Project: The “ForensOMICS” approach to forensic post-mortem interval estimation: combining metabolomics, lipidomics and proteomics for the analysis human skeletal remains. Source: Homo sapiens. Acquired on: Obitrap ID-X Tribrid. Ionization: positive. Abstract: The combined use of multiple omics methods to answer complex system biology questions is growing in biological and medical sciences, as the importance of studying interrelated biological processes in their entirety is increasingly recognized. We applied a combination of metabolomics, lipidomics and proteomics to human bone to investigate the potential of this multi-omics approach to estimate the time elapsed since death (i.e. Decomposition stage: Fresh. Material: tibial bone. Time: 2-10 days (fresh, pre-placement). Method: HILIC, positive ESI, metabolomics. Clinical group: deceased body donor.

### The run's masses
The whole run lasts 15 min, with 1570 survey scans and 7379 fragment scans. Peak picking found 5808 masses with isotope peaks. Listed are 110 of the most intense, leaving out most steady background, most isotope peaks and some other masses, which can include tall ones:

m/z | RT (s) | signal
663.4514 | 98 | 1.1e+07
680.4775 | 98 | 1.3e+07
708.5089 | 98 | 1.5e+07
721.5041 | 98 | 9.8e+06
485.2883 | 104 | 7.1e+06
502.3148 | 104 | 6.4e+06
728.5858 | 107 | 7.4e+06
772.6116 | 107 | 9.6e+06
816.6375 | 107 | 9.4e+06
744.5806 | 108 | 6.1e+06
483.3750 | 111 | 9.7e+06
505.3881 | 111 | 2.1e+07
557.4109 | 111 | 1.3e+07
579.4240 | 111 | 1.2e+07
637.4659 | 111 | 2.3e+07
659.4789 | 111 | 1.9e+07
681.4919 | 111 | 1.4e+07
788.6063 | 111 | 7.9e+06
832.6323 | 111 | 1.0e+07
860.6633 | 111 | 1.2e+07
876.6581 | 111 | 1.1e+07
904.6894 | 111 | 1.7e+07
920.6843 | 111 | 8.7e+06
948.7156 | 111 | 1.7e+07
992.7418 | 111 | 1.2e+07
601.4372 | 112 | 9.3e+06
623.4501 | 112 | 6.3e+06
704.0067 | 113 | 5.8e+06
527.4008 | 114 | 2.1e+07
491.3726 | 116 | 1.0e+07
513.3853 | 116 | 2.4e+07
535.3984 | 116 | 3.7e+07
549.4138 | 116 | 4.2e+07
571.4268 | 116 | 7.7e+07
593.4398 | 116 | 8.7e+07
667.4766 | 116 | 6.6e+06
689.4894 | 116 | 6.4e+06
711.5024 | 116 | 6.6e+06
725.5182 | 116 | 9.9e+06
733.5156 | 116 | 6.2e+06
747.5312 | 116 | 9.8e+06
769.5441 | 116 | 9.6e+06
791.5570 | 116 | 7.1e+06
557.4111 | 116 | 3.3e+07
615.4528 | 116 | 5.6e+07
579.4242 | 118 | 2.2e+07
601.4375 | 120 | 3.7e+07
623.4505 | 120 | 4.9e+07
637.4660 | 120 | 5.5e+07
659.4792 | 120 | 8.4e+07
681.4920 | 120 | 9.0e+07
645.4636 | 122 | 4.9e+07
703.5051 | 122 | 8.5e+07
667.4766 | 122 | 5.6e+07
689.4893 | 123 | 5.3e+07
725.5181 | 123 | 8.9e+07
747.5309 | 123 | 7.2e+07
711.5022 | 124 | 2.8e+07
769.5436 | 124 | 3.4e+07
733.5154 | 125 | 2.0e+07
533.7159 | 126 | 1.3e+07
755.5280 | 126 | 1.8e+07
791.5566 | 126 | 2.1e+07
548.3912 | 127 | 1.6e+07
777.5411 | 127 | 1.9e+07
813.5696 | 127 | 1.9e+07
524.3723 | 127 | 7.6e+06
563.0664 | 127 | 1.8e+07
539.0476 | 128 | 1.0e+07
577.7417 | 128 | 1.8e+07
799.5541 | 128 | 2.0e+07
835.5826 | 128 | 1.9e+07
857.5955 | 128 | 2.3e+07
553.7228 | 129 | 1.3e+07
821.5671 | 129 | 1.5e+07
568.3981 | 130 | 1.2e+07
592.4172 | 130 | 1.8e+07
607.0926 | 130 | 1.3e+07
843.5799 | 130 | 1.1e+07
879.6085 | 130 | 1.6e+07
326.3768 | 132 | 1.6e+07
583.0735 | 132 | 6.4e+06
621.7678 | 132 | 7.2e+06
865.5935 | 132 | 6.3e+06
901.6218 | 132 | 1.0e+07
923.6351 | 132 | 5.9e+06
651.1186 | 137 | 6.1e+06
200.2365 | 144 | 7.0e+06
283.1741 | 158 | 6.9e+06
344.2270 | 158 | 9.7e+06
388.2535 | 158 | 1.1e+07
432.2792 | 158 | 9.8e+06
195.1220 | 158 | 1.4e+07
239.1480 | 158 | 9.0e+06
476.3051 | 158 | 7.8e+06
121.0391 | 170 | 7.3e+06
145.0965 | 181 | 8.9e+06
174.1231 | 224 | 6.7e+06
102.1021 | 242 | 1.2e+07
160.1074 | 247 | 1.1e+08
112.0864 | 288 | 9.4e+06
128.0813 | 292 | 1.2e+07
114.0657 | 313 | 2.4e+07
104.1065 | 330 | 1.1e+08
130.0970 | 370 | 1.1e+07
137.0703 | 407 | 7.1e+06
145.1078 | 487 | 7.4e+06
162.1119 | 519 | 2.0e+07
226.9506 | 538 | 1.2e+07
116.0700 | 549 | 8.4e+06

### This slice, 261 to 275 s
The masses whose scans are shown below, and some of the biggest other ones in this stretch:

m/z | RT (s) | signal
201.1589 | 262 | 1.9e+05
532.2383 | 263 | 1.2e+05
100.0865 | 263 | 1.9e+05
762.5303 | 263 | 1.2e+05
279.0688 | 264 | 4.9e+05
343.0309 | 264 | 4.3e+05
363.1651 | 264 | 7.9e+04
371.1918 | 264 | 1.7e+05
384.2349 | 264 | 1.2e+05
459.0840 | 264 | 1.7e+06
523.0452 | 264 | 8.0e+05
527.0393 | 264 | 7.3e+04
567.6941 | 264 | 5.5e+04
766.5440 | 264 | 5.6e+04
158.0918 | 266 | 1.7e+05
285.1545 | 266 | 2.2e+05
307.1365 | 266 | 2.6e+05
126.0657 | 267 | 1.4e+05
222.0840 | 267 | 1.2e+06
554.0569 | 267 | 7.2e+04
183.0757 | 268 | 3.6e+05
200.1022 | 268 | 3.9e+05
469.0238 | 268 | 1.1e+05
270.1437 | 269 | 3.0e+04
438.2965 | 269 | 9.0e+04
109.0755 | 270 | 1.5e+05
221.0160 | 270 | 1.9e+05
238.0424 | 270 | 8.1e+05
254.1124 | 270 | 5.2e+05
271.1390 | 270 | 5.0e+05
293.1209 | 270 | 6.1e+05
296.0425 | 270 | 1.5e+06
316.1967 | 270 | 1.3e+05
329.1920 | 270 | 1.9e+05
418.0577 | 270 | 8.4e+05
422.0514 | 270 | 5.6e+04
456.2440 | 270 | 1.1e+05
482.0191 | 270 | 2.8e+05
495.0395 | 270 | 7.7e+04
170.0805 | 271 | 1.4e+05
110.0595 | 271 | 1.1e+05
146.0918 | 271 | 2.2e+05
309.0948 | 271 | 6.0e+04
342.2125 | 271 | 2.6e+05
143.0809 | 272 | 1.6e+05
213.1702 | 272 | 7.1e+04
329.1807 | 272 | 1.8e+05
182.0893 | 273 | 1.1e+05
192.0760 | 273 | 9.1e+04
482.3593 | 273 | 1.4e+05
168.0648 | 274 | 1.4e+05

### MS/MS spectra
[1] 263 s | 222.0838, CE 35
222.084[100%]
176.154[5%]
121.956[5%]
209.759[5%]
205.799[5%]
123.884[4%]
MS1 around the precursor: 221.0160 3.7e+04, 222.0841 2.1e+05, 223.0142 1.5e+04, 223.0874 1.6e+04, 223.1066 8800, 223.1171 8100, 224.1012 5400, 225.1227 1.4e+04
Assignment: Ion formula C8H13N3NaO3+; adduct and structure open. Another ion of the same compound would help confirm this.

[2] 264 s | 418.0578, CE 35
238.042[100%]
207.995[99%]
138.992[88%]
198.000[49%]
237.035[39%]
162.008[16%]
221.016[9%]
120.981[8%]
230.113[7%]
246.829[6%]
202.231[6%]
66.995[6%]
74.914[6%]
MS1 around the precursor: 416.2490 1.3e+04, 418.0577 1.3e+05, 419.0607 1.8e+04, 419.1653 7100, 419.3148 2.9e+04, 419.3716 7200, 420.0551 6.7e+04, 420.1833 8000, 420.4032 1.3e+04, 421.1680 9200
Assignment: Reads as metal adduct ion. (p = 0.74)

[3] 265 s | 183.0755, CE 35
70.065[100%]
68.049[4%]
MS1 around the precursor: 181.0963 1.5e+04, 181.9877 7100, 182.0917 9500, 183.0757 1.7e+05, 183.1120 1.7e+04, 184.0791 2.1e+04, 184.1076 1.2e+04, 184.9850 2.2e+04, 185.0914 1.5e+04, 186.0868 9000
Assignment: Assigned ions: 70.065 C4H8N+, 68.049 C4H6N+. C8H11N2O3+; most likely C8H10N2O3 as [M+H]+. No structure assigned. (p = 0.88)

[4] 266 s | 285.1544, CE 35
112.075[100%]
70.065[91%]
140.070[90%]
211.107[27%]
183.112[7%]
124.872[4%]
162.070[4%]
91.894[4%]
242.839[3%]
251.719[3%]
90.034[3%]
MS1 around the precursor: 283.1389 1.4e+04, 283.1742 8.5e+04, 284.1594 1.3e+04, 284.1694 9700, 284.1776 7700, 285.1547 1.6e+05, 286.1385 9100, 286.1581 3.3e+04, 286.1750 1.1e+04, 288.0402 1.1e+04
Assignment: C12H21N4O4+; most likely C12H20N4O4 as [M+H]+. No structure assigned. (p = 1.00).
Ranked candidates for C12H20N4O4 [M+H]+:
- 0.23 CC(=O)N1CCCC1C(=O)NC(C)C(=O)NCC(N)=O (in silico)
- 0.77 none of these

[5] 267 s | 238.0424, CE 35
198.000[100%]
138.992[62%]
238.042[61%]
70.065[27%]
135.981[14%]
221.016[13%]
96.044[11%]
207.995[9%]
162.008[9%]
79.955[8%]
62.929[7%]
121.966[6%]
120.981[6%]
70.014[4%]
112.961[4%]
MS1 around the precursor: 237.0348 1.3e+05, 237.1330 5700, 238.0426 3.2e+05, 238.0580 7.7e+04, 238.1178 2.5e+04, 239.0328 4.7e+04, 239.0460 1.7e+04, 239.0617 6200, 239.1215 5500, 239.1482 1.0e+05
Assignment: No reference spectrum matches. No confident formula. Precursor loses NH3 to 221.016.

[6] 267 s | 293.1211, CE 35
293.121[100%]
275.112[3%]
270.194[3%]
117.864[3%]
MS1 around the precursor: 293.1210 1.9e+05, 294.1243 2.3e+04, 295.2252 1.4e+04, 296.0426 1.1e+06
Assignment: Ion formula C11H18N4NaO4+; adduct and structure open. Another ion of the same compound would help confirm this.

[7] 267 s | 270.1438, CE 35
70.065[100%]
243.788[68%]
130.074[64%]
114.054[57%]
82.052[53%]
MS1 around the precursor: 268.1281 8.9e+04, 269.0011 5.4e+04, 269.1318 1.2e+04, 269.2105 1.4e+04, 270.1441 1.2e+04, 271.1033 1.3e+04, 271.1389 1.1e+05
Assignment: Best ion formula, uncertain: C12H20N3O4+. (p = 0.62). Likely class: Carboxylic acids and derivatives.
Ranked candidates for C12H19N3O4 [M+H]+:
- 0.28 Pro-Pro-Gly, O=C(O)CNC(=O)C1CCCN1C(=O)C1CCCN1
- 0.03 Gly-Pro-Pro, NCC(=O)N1CCCC1C(=O)N1CCCC1C(=O)O
- 0.69 none of these

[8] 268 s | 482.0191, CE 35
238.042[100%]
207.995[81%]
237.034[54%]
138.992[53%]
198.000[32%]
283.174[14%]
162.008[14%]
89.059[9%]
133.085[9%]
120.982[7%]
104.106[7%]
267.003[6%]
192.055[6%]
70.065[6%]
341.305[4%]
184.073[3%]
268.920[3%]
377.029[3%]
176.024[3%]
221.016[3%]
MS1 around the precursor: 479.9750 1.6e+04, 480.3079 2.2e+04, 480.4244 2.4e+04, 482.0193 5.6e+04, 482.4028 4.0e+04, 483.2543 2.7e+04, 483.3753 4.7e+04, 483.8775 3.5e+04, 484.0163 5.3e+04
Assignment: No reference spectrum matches. No confident formula.

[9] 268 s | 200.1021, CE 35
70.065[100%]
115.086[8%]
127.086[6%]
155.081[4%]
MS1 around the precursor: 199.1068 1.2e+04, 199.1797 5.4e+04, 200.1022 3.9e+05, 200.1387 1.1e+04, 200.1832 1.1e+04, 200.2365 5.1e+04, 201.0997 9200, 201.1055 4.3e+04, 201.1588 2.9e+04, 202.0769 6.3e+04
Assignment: Elutes with scan 3, and together they fit one molecule, C8H10N2O3, as [M+H]+ there and [M+NH4]+ here. The ion is then C8H14N3O3+.
Ranked candidates for C8H13N3O3 [M+H]+:
- 0.42 1-(2-formamidoacetyl)pyrrolidine-2-carboxamide, NC(=O)C1CCCN1C(=O)CNC=O
- 0.58 none of these

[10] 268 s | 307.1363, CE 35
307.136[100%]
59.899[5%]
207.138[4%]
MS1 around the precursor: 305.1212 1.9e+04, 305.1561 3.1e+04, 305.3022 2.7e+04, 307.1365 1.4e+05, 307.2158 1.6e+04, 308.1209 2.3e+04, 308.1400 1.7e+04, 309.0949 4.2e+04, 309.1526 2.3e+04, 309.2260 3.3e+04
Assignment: Best ion formula, uncertain: C12H20N4NaO4+. This scan alone may not settle the call.

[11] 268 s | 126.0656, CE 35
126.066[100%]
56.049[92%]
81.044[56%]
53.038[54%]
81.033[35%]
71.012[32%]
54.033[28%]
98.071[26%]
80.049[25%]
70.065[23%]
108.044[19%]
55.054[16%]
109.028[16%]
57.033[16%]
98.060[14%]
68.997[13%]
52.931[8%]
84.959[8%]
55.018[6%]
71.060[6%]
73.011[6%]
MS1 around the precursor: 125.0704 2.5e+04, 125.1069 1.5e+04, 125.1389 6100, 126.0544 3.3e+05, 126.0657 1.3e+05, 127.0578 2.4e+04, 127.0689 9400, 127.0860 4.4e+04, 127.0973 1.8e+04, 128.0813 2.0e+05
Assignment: Assigned ions: 81.044 C4H5N2+, 56.049 C3H6N+. C5H8N3O+; most likely C5H7N3O as [M+H]+. No structure assigned. (p = 0.99)

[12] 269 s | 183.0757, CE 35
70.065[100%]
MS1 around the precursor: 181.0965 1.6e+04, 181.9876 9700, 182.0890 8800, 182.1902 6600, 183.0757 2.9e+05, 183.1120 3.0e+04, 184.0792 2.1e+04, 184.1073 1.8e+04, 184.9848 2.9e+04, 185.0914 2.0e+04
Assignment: Ion formula C8H11N2O3+; adduct and structure open. (p = 0.99)

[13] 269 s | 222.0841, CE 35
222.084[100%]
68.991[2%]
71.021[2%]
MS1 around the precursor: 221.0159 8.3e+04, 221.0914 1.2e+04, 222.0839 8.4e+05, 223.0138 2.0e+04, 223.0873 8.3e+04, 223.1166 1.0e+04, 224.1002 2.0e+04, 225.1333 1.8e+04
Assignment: Ion formula C8H13N3NaO3+; adduct and structure open. Another ion of the same compound would help confirm this.

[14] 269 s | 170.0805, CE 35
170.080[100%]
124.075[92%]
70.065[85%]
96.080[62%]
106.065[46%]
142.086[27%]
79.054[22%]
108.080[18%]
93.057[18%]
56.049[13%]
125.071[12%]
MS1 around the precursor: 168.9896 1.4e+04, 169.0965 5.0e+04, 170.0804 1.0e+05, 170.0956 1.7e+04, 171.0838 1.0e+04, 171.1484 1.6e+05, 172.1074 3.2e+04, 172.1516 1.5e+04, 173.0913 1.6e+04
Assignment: Ion formula C8H12NO3+; adduct and structure open. (p = 1.00).
Ranked candidates for C8H11NO3 [M+H]+:
- 0.13 CC1OC(=O)C2CCCN2C1=O
- 0.87 none of these

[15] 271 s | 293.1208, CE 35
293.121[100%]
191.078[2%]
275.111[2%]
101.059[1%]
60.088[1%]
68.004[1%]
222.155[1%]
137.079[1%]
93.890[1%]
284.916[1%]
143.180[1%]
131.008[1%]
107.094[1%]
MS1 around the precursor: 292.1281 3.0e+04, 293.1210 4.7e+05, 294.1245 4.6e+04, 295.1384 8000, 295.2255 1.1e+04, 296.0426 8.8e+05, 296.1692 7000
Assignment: Ion formula C11H18N4NaO4+; adduct and structure open. Another ion of the same compound would help confirm this.

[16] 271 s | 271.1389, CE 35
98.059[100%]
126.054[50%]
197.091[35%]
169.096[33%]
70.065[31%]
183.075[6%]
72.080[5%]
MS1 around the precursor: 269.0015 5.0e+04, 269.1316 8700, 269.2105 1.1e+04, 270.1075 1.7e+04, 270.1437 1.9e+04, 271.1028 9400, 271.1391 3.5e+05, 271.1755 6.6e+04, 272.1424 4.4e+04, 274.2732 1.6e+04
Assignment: Elutes with scan 6, and the two masses fit one molecule, C11H18N4O4, as [M+Na]+ there and [M+H]+ here. That would make the ion C11H19N4O4+.
Ranked candidates for C11H18N4O4 [M+H]+:
- 0.15 CC(NC(=O)C1CCCN1C=O)C(=O)NCC(N)=O (in silico)
- 0.85 none of these

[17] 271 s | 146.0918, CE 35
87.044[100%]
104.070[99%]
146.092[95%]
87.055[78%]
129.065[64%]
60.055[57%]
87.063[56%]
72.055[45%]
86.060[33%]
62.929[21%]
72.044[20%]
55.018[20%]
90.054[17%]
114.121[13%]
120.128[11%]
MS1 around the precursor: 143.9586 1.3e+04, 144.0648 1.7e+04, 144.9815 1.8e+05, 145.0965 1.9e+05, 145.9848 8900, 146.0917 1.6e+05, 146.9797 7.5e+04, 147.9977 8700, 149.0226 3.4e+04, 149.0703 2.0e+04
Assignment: C5H12N3O2+; most likely C5H11N3O2 as [M+H]+. No structure assigned. (p = 0.98)

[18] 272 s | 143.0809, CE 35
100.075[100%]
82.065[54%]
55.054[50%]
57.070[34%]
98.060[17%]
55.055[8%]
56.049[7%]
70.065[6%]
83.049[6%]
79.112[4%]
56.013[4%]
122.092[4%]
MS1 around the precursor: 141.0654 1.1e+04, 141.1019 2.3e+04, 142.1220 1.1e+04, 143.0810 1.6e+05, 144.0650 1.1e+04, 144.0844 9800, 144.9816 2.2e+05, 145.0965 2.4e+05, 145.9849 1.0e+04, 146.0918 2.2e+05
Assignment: Fragments: 100.075 C5H10NO+, 82.065 C5H8N+, 57.070 C4H9+, 55.054 C4H7+. Ion formula C6H11N2O2+; adduct and structure open. (p = 1.00)

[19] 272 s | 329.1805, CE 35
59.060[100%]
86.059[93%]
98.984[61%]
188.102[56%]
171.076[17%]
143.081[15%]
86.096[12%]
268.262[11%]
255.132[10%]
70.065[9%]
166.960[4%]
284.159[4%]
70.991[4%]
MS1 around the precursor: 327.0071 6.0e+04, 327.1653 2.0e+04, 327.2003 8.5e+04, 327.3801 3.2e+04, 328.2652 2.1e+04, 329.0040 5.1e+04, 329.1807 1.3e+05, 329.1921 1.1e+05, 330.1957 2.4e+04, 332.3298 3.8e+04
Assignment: Fragments: 188.102 C7H14N3O3+, 171.076 C7H11N2O3+, 143.081 C6H11N2O2+, 86.096 C5H12N+, 86.059 C4H8NO+, 59.060 C2H7N2+. Best ion formula, uncertain: C14H25N4O5+. (p = 0.53) The spectrum may be mixed.

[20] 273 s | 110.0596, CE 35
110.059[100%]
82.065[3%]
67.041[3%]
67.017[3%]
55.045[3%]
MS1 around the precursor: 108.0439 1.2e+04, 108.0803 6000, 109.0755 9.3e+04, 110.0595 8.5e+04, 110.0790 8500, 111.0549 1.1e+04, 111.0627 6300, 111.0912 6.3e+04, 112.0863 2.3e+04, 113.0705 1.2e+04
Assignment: Assigned ions: 82.065 C5H8N+, 67.017 C4H3O+. C6H8NO+; most likely C6H7NO as [M+H]+. No structure assigned. (p = 0.71).
Ranked candidates for C6H7NO [M+H]+:
- 0.37 Cn1cccc1C=O
- 0.63 none of these

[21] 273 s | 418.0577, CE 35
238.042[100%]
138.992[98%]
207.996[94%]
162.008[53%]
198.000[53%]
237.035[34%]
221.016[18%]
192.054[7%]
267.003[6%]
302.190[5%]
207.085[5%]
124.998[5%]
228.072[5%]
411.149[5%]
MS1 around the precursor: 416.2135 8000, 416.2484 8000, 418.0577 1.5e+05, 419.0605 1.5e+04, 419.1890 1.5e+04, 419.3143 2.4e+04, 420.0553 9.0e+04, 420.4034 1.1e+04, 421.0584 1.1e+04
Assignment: Reads as metal adduct ion. (p = 0.74)

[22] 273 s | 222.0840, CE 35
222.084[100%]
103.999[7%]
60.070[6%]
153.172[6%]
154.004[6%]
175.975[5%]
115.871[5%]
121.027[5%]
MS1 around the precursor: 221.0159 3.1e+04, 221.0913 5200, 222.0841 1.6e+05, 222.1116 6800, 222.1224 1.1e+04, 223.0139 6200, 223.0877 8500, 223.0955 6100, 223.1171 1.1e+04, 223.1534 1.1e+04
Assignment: Ion formula C8H13N3NaO3+; adduct and structure open. Another ion of the same compound would help confirm this.

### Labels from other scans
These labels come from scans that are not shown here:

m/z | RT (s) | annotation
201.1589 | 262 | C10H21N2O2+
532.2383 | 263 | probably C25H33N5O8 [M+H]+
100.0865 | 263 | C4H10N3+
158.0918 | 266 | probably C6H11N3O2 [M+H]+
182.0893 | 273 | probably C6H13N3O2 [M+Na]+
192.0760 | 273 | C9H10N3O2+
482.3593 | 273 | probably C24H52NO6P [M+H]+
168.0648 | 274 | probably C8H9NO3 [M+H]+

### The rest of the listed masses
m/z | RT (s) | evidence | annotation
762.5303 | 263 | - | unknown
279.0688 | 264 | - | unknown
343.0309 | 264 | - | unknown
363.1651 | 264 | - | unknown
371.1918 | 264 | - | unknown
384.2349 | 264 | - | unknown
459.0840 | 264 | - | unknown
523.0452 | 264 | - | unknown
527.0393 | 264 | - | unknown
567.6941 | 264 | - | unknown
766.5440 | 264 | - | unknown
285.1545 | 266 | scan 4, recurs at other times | probably C12H20N4O4 [M+H]+ (perhaps background, or a peak's tail)
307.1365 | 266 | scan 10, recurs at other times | tentatively C12H20N4NaO4+ (perhaps background, or a peak's tail)
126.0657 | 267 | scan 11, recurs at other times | probably C5H7N3O [M+H]+ (perhaps background, or a peak's tail)
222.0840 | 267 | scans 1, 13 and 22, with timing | probably [M+Na]+ of the molecule that gives 200.1022 (C8H13N3O3)
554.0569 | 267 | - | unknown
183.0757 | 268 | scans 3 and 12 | probably C8H10N2O3 [M+H]+
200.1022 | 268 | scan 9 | probably C8H13N3O3 [M+H]+
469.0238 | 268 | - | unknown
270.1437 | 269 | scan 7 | tentatively C12H20N3O4+
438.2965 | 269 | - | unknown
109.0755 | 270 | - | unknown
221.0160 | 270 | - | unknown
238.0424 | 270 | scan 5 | unknown
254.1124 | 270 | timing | probably [M+H-NH3]+ of the molecule that gives 271.1390 (C11H18N4O4)
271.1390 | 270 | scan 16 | probably C11H18N4O4 [M+H]+
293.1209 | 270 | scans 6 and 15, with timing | probably [M+Na]+ of the molecule that gives 271.1390 (C11H18N4O4)
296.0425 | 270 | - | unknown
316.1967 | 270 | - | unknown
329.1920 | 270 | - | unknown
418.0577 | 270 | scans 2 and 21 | probably a metal adduct ion
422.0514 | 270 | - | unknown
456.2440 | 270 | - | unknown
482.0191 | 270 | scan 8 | unknown
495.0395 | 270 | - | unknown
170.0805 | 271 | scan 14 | C8H12NO3+
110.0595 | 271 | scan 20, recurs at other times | probably C6H7NO [M+H]+ (perhaps background, or a peak's tail)
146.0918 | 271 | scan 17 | probably C5H11N3O2 [M+H]+
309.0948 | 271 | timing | probably [M+K]+ of the molecule that gives 271.1390 (C11H18N4O4)
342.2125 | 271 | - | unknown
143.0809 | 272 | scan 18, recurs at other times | C6H11N2O2+ (perhaps background, or a peak's tail)
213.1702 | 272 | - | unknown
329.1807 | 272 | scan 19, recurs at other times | tentatively C14H25N4O5+ (the spectrum may be mixed) (perhaps background, or a peak's tail)

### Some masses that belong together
- At 268 s, 2 masses probably come from one molecule, C8H13N3O3: 200.1022 [M+H]+ and 222.0840 [M+Na]+.
- At 270 s, 4 masses probably come from one molecule, C11H18N4O4: 271.1390 [M+H]+, 293.1209 [M+Na]+, 309.0948 [M+K]+ and 254.1124 [M+H-NH3]+.